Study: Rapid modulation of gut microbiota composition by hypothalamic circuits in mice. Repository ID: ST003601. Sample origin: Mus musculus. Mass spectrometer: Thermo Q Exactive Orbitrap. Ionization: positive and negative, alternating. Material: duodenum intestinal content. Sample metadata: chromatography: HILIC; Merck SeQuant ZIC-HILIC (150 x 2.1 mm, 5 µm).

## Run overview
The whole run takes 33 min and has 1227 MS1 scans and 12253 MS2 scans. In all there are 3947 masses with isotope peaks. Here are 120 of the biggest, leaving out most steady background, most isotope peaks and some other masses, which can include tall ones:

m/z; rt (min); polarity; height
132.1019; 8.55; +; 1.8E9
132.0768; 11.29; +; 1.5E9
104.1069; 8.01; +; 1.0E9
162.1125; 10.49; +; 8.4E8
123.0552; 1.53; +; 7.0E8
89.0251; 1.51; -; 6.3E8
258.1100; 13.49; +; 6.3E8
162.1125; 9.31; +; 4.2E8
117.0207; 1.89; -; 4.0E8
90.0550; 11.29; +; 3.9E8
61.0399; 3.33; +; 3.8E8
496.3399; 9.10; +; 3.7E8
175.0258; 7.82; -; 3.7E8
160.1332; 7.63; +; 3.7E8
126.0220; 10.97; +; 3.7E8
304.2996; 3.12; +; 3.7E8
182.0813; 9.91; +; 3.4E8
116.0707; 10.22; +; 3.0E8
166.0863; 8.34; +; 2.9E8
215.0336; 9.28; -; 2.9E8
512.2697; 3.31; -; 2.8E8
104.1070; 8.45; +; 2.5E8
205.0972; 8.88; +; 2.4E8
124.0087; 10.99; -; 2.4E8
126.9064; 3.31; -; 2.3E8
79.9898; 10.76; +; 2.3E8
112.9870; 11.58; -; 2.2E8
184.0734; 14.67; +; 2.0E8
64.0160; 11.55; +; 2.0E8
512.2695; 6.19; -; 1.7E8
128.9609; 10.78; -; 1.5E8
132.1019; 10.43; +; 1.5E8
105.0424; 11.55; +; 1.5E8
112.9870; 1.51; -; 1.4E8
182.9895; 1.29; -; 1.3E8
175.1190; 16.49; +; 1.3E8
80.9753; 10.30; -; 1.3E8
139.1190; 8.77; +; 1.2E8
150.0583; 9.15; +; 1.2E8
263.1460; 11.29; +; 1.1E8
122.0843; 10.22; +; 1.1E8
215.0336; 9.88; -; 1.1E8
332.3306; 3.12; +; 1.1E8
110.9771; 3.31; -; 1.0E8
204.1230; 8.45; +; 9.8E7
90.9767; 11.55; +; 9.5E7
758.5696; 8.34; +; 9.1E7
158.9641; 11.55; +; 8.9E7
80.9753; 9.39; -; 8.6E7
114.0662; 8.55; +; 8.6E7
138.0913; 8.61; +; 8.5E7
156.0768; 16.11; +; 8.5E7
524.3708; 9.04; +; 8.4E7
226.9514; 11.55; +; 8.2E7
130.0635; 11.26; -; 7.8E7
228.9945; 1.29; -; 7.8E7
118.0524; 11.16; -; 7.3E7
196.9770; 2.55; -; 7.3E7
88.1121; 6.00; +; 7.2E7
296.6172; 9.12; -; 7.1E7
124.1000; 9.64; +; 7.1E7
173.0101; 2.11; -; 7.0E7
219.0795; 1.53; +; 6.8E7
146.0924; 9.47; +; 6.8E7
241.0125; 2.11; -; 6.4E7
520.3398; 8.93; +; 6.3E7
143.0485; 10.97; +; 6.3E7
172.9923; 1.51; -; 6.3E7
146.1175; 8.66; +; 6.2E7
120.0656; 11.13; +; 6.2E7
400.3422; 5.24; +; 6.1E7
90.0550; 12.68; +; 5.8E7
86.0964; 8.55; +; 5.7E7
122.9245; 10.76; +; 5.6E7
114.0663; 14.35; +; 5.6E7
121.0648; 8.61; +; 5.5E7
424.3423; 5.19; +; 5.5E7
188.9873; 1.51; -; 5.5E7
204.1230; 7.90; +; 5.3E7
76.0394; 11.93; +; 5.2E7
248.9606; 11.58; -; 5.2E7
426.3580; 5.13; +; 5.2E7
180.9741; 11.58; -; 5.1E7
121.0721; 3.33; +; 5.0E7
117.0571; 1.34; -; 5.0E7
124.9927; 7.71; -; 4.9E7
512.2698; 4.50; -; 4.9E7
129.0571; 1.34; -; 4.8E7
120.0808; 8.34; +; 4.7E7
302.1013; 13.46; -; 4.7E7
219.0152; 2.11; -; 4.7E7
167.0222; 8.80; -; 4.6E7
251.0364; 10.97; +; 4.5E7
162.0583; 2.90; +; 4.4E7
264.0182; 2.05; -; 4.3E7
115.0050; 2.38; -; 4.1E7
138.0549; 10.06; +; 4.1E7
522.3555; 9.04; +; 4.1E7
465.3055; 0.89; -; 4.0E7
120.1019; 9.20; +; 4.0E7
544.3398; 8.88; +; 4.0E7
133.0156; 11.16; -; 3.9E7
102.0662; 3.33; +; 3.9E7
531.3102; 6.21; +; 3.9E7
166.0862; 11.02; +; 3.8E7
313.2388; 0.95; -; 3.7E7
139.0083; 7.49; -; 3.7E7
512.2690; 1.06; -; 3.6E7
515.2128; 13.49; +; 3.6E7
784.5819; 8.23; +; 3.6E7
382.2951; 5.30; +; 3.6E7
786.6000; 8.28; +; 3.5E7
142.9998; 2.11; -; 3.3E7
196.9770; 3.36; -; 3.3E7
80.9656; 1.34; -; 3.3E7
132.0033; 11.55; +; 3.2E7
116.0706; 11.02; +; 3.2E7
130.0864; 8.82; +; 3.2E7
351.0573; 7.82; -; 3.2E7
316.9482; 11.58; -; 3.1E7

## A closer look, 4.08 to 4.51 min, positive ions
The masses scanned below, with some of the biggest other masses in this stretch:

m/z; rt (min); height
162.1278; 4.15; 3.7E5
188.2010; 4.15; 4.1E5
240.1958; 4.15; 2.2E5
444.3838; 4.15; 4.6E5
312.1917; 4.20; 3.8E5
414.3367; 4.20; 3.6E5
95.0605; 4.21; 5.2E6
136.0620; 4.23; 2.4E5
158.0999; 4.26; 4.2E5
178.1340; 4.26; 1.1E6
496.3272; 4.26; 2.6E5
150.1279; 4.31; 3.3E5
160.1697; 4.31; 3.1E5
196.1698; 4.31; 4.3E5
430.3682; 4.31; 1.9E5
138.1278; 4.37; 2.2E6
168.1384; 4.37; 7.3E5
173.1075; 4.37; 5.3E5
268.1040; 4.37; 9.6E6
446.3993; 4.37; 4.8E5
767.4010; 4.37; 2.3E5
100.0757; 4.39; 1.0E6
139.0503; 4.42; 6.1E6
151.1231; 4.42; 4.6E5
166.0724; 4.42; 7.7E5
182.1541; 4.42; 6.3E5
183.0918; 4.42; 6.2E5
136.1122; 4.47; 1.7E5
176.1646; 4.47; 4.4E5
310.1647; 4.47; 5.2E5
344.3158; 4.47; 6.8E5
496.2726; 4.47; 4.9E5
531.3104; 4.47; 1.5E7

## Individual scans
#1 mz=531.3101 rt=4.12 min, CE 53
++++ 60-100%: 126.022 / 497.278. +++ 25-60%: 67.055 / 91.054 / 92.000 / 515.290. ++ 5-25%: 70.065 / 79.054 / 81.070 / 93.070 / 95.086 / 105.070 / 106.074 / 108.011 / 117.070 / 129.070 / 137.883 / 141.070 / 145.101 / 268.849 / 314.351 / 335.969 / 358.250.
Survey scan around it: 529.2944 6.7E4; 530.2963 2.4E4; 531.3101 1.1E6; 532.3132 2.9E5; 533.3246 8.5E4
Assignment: Ion formula probably C26H47N2O7S+. Another ion of the same compound would help confirm this. Estimated probability 0.70.
Peaks:
- 67.055: C5H7+
- 70.065: C4H8N+
- 79.054: C6H7+
- 81.070: C6H9+
- 91.054: C7H7+
- 92.000: C4N2O+•
- 93.070: C7H9+
- 95.086: C7H11+
- 105.070: C8H9+
- 108.011: C2H6NO2S+
- 117.070: C9H9+
- 126.022: C2H8NO3S+
- 129.070: C10H9+
- 141.070: C11H9+
- 145.101: C11H13+
- 515.290: C26H45NO7S+•

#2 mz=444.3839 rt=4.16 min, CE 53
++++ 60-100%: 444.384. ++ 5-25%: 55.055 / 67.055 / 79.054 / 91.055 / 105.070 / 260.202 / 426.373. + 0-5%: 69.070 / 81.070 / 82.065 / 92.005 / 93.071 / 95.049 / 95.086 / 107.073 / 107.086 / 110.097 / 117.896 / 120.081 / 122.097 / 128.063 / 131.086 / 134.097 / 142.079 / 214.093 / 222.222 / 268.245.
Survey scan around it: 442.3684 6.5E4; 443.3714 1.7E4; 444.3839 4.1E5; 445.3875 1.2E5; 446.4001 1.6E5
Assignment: Composition C29H50NO2+; not identified further. Estimated probability 0.91.
Peaks:
- 55.055: C4H7+
- 67.055: C5H7+
- 69.070: C5H9+
- 79.054: C6H7+
- 81.070: C6H9+
- 82.065: C5H8N+
- 91.055: C7H7+
- 93.071: C7H9+
- 95.049: C6H7O+
- 95.086: C7H11+
- 105.070: C8H9+
- 107.086: C8H11+
- 110.097: C7H12N+
- 120.081: C8H10N+
- 122.097: C8H12N+
- 128.063: C10H8+•
- 131.086: C10H11+
- 134.097: C9H12N+
- 142.079: C11H10+•
- 222.222: C15H28N+
- 260.202: C17H26NO+
- 426.373: C29H48NO+ loss of H2O
- 444.384: C29H50NO2+ precursor

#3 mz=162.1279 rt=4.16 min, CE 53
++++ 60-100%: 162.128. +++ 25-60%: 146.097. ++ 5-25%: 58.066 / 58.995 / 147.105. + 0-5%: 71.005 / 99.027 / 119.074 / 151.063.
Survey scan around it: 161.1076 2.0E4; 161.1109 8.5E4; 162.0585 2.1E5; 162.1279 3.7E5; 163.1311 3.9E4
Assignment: Composition C11H16N+; not identified further. Estimated probability 0.96.
Peaks:
- 58.066: C3H8N+
- 146.097: C10H12N+ loss of CH4
- 147.105: C10H13N+•
- 162.128: C11H16N+ precursor

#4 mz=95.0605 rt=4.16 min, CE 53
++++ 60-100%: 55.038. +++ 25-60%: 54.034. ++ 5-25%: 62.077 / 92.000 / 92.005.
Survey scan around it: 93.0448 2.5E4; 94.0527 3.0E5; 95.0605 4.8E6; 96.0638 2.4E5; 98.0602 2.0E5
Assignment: Composition C5H7N2+; not identified further. A better scan would help confirm this. Some main peaks are unassigned, so the spectrum may be mixed.

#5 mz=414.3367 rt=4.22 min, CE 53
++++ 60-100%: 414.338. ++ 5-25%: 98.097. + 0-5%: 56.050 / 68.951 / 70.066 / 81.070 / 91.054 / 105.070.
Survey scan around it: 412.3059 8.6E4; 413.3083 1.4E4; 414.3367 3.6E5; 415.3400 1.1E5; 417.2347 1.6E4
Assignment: Likely formula C27H43NO2 ([M+H]+, ion C27H44NO2+). Estimated probability 0.91.
Peaks:
- 56.050: C3H6N+
- 70.066: C4H8N+
- 81.070: C6H9+
- 91.054: C7H7+
- 98.097: C6H12N+
- 105.070: C8H9+
- 414.338: C27H44NO2+ precursor
Ranked candidates for C27H43NO2 [M+H]+:
- Ziebeimine, CC1CCC2C(C)C3=C(CN2C1)C1CC2C(CC(O)C4CC(O)CCC42C)C1CC3, p=16%
- not listed, p=84%

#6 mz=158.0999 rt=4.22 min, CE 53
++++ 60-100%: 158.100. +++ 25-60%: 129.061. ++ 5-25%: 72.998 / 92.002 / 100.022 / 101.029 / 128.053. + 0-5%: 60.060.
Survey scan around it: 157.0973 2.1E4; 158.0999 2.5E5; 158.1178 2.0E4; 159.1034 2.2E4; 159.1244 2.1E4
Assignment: Composition C8H16NS+; not identified further. Estimated probability 0.99.
Peaks:
- 100.022: C4H6NS+ loss of C4H10
- 128.053: C6H10NS+ loss of C2H6
- 158.100: C8H16NS+ precursor
Ranked candidates for C8H15NS [M+H]+:
- 2-pentan-3-yl-4,5-dihydro-1,3-thiazole, CCC(CC)C1=NCCS1, p=12%
- 2-butan-2-yl-5,6-dihydro-4H-1,3-thiazine, CCC(C)C1=NCCCS1, p=5%
- not listed, p=83%

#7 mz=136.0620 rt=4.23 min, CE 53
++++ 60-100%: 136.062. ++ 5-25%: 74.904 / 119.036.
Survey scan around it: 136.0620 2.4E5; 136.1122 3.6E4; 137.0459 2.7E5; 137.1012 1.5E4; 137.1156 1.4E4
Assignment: Composition C5H6N5+; not identified further. A better scan would help confirm this. Estimated probability 0.98.
Peaks:
- 119.036: C5H3N4+ loss of NH3
- 136.062: C5H6N5+ precursor

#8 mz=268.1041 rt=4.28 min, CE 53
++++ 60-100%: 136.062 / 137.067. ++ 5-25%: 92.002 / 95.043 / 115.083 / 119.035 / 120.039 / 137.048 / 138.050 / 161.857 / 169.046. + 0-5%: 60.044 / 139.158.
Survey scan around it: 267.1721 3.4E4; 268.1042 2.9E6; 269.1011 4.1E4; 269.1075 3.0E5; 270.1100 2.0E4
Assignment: Tentatively Adenosine, Nc1ncnc2c1ncn2C1OC(CO)C(O)C1O (C10H13N5O4, [M+H]+). Estimated probability 0.61. Likely class: Purine nucleosides.
Peaks:
- 60.044: C2H6NO+
- 119.035: C5H3N4+
- 136.062: C5H6N5+
- 137.048: C7H7NO2+•
Ranked candidates for C10H13N5O4 [M+H]+:
- Adenosine, Nc1ncnc2c1ncn2C1OC(CO)C(O)C1O, p=61%
- Nc1ncnc2c1ncn2C(CO)OC(C=O)CO, p=9%
- not listed, p=30%

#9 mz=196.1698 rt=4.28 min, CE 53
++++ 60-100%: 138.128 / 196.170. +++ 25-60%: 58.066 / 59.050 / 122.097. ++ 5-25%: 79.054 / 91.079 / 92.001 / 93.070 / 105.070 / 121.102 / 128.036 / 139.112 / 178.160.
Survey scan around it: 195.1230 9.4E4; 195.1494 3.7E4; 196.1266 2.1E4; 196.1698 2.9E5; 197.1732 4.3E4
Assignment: Composition C12H22NO+; not identified further. Estimated probability 0.99.
Peaks:
- 58.066: C3H8N+
- 59.050: C3H7O+
- 79.054: C6H7+
- 93.070: C7H9+
- 105.070: C8H9+
- 121.102: C9H13+ loss of C3H9NO
- 122.097: C8H12N+ loss of C4H10O
- 138.128: C9H16N+ loss of C3H6O
- 139.112: C9H15O+ loss of C3H7N
- 178.160: C12H20N+ loss of H2O
- 196.170: C12H22NO+ precursor

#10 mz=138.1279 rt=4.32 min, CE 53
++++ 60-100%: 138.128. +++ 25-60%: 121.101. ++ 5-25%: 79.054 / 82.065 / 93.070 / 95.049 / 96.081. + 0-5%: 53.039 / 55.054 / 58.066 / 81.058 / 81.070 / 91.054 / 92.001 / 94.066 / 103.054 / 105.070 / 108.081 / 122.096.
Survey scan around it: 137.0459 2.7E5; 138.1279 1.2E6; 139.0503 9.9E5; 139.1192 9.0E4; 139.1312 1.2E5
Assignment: Composition C9H16N+; not identified further. Estimated probability 1.00.
Peaks:
- 53.039: C4H5+ loss of C5H11N
- 55.054: C4H7+ loss of C5H9N
- 58.066: C3H8N+ loss of C6H8
- 79.054: C6H7+ loss of C3H9N
- 81.070: C6H9+ loss of C3H7N
- 82.065: C5H8N+ loss of C4H8
- 93.070: C7H9+ loss of C2H7N
- 94.066: C6H8N+ loss of C3H8
- 96.081: C6H10N+ loss of C3H6
- 108.081: C7H10N+ loss of C2H6
- 121.101: C9H13+ loss of NH3
- 122.096: C8H12N+ loss of CH4
- 138.128: C9H16N+ precursor

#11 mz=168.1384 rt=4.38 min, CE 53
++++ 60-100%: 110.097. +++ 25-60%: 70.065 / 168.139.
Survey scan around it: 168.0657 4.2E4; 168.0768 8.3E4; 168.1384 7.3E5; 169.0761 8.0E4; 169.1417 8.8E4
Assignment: Composition C10H18NO+; not identified further. Estimated probability 0.99.
Peaks:
- 70.065: C4H8N+ loss of C6H10O
- 110.097: C7H12N+ loss of C3H6O
- 168.139: C10H18NO+ precursor

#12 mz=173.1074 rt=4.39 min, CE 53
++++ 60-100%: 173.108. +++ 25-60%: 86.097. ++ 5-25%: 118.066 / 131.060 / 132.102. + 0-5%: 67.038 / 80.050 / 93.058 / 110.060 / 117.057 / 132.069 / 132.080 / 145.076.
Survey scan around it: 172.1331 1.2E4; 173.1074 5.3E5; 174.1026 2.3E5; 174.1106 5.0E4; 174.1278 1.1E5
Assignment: Ion formula probably C11H13N2+. Estimated probability 0.76.
Peaks:
- 80.050: C5H6N+ loss of C6H7N
- 93.058: C6H7N+•
- 117.057: C8H7N+•
- 118.066: C8H8N+ loss of C3H5N
- 131.060: C8H7N2+ loss of C3H6
- 132.069: C8H8N2+•
- 132.080: C9H10N+ loss of C2H3N
- 145.076: C9H9N2+ loss of C2H4
- 173.108: C11H13N2+ precursor

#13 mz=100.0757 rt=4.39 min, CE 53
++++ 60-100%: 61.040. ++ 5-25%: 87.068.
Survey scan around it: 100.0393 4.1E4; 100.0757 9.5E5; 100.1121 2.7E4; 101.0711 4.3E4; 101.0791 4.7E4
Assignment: Ion formula probably C5H10NO+. Some main peaks are unassigned, so the spectrum may be mixed.

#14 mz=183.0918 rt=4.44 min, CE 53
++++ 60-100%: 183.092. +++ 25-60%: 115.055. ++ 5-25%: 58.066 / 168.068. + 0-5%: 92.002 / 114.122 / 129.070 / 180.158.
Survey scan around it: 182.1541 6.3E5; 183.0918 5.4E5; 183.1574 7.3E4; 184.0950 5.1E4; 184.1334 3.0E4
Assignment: Tentatively Harman, Cc1nccc2c1[nH]c1ccccc12 (C12H10N2, [M+H]+). Estimated probability 0.63.
Peaks:
- 115.055: C9H7+ loss of C3H4N2
- 129.070: C10H9+ loss of C2H2N2
- 168.068: C11H8N2+•
- 183.092: C12H11N2+ precursor
Ranked candidates for C12H10N2 [M+H]+:
- Harman, Cc1nccc2c1[nH]c1ccccc12, p=63%
- not listed, p=37%

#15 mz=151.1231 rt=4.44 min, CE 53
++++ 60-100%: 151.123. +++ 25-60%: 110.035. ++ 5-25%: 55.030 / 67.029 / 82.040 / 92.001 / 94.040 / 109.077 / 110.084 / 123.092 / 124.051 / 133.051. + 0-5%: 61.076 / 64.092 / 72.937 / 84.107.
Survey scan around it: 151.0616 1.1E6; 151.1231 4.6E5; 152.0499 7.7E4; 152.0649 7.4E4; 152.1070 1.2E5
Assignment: Ion formula probably C9H15N2+. This spectrum alone may not be enough to confirm it. The spectrum may be mixed.

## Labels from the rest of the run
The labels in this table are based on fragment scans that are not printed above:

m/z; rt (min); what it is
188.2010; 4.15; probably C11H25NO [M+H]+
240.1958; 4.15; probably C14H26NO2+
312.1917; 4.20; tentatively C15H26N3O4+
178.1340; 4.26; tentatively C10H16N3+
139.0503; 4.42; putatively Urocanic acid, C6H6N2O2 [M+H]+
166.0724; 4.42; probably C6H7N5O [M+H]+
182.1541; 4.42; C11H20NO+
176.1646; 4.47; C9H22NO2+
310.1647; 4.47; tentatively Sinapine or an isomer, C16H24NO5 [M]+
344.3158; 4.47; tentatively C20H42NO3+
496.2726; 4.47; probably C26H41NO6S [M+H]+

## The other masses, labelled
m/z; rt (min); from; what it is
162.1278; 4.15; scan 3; C11H16N+
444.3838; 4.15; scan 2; C29H50NO2+
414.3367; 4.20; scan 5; probably C27H43NO2 [M+H]+
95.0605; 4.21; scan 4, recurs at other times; probably C5H7N2+ (the spectrum may be mixed) (perhaps background, or a peak's tail)
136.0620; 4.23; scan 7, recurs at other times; probably C5H6N5+ (perhaps background, or a peak's tail)
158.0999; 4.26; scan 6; C8H16NS+
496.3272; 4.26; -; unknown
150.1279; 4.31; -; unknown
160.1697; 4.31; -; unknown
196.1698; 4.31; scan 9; C12H22NO+
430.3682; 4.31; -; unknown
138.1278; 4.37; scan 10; C9H16N+
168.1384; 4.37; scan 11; C10H18NO+
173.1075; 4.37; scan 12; tentatively C11H13N2+
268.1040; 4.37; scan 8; tentatively Adenosine, C10H13N5O4 [M+H]+
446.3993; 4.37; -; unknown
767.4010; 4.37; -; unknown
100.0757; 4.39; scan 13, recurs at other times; tentatively C5H10NO+ (the spectrum may be mixed) (perhaps background, or a peak's tail)
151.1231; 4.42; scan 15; tentatively C9H15N2+ (the spectrum may be mixed)
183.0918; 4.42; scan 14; tentatively Harman, C12H10N2 [M+H]+
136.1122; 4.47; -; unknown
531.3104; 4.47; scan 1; tentatively C26H47N2O7S+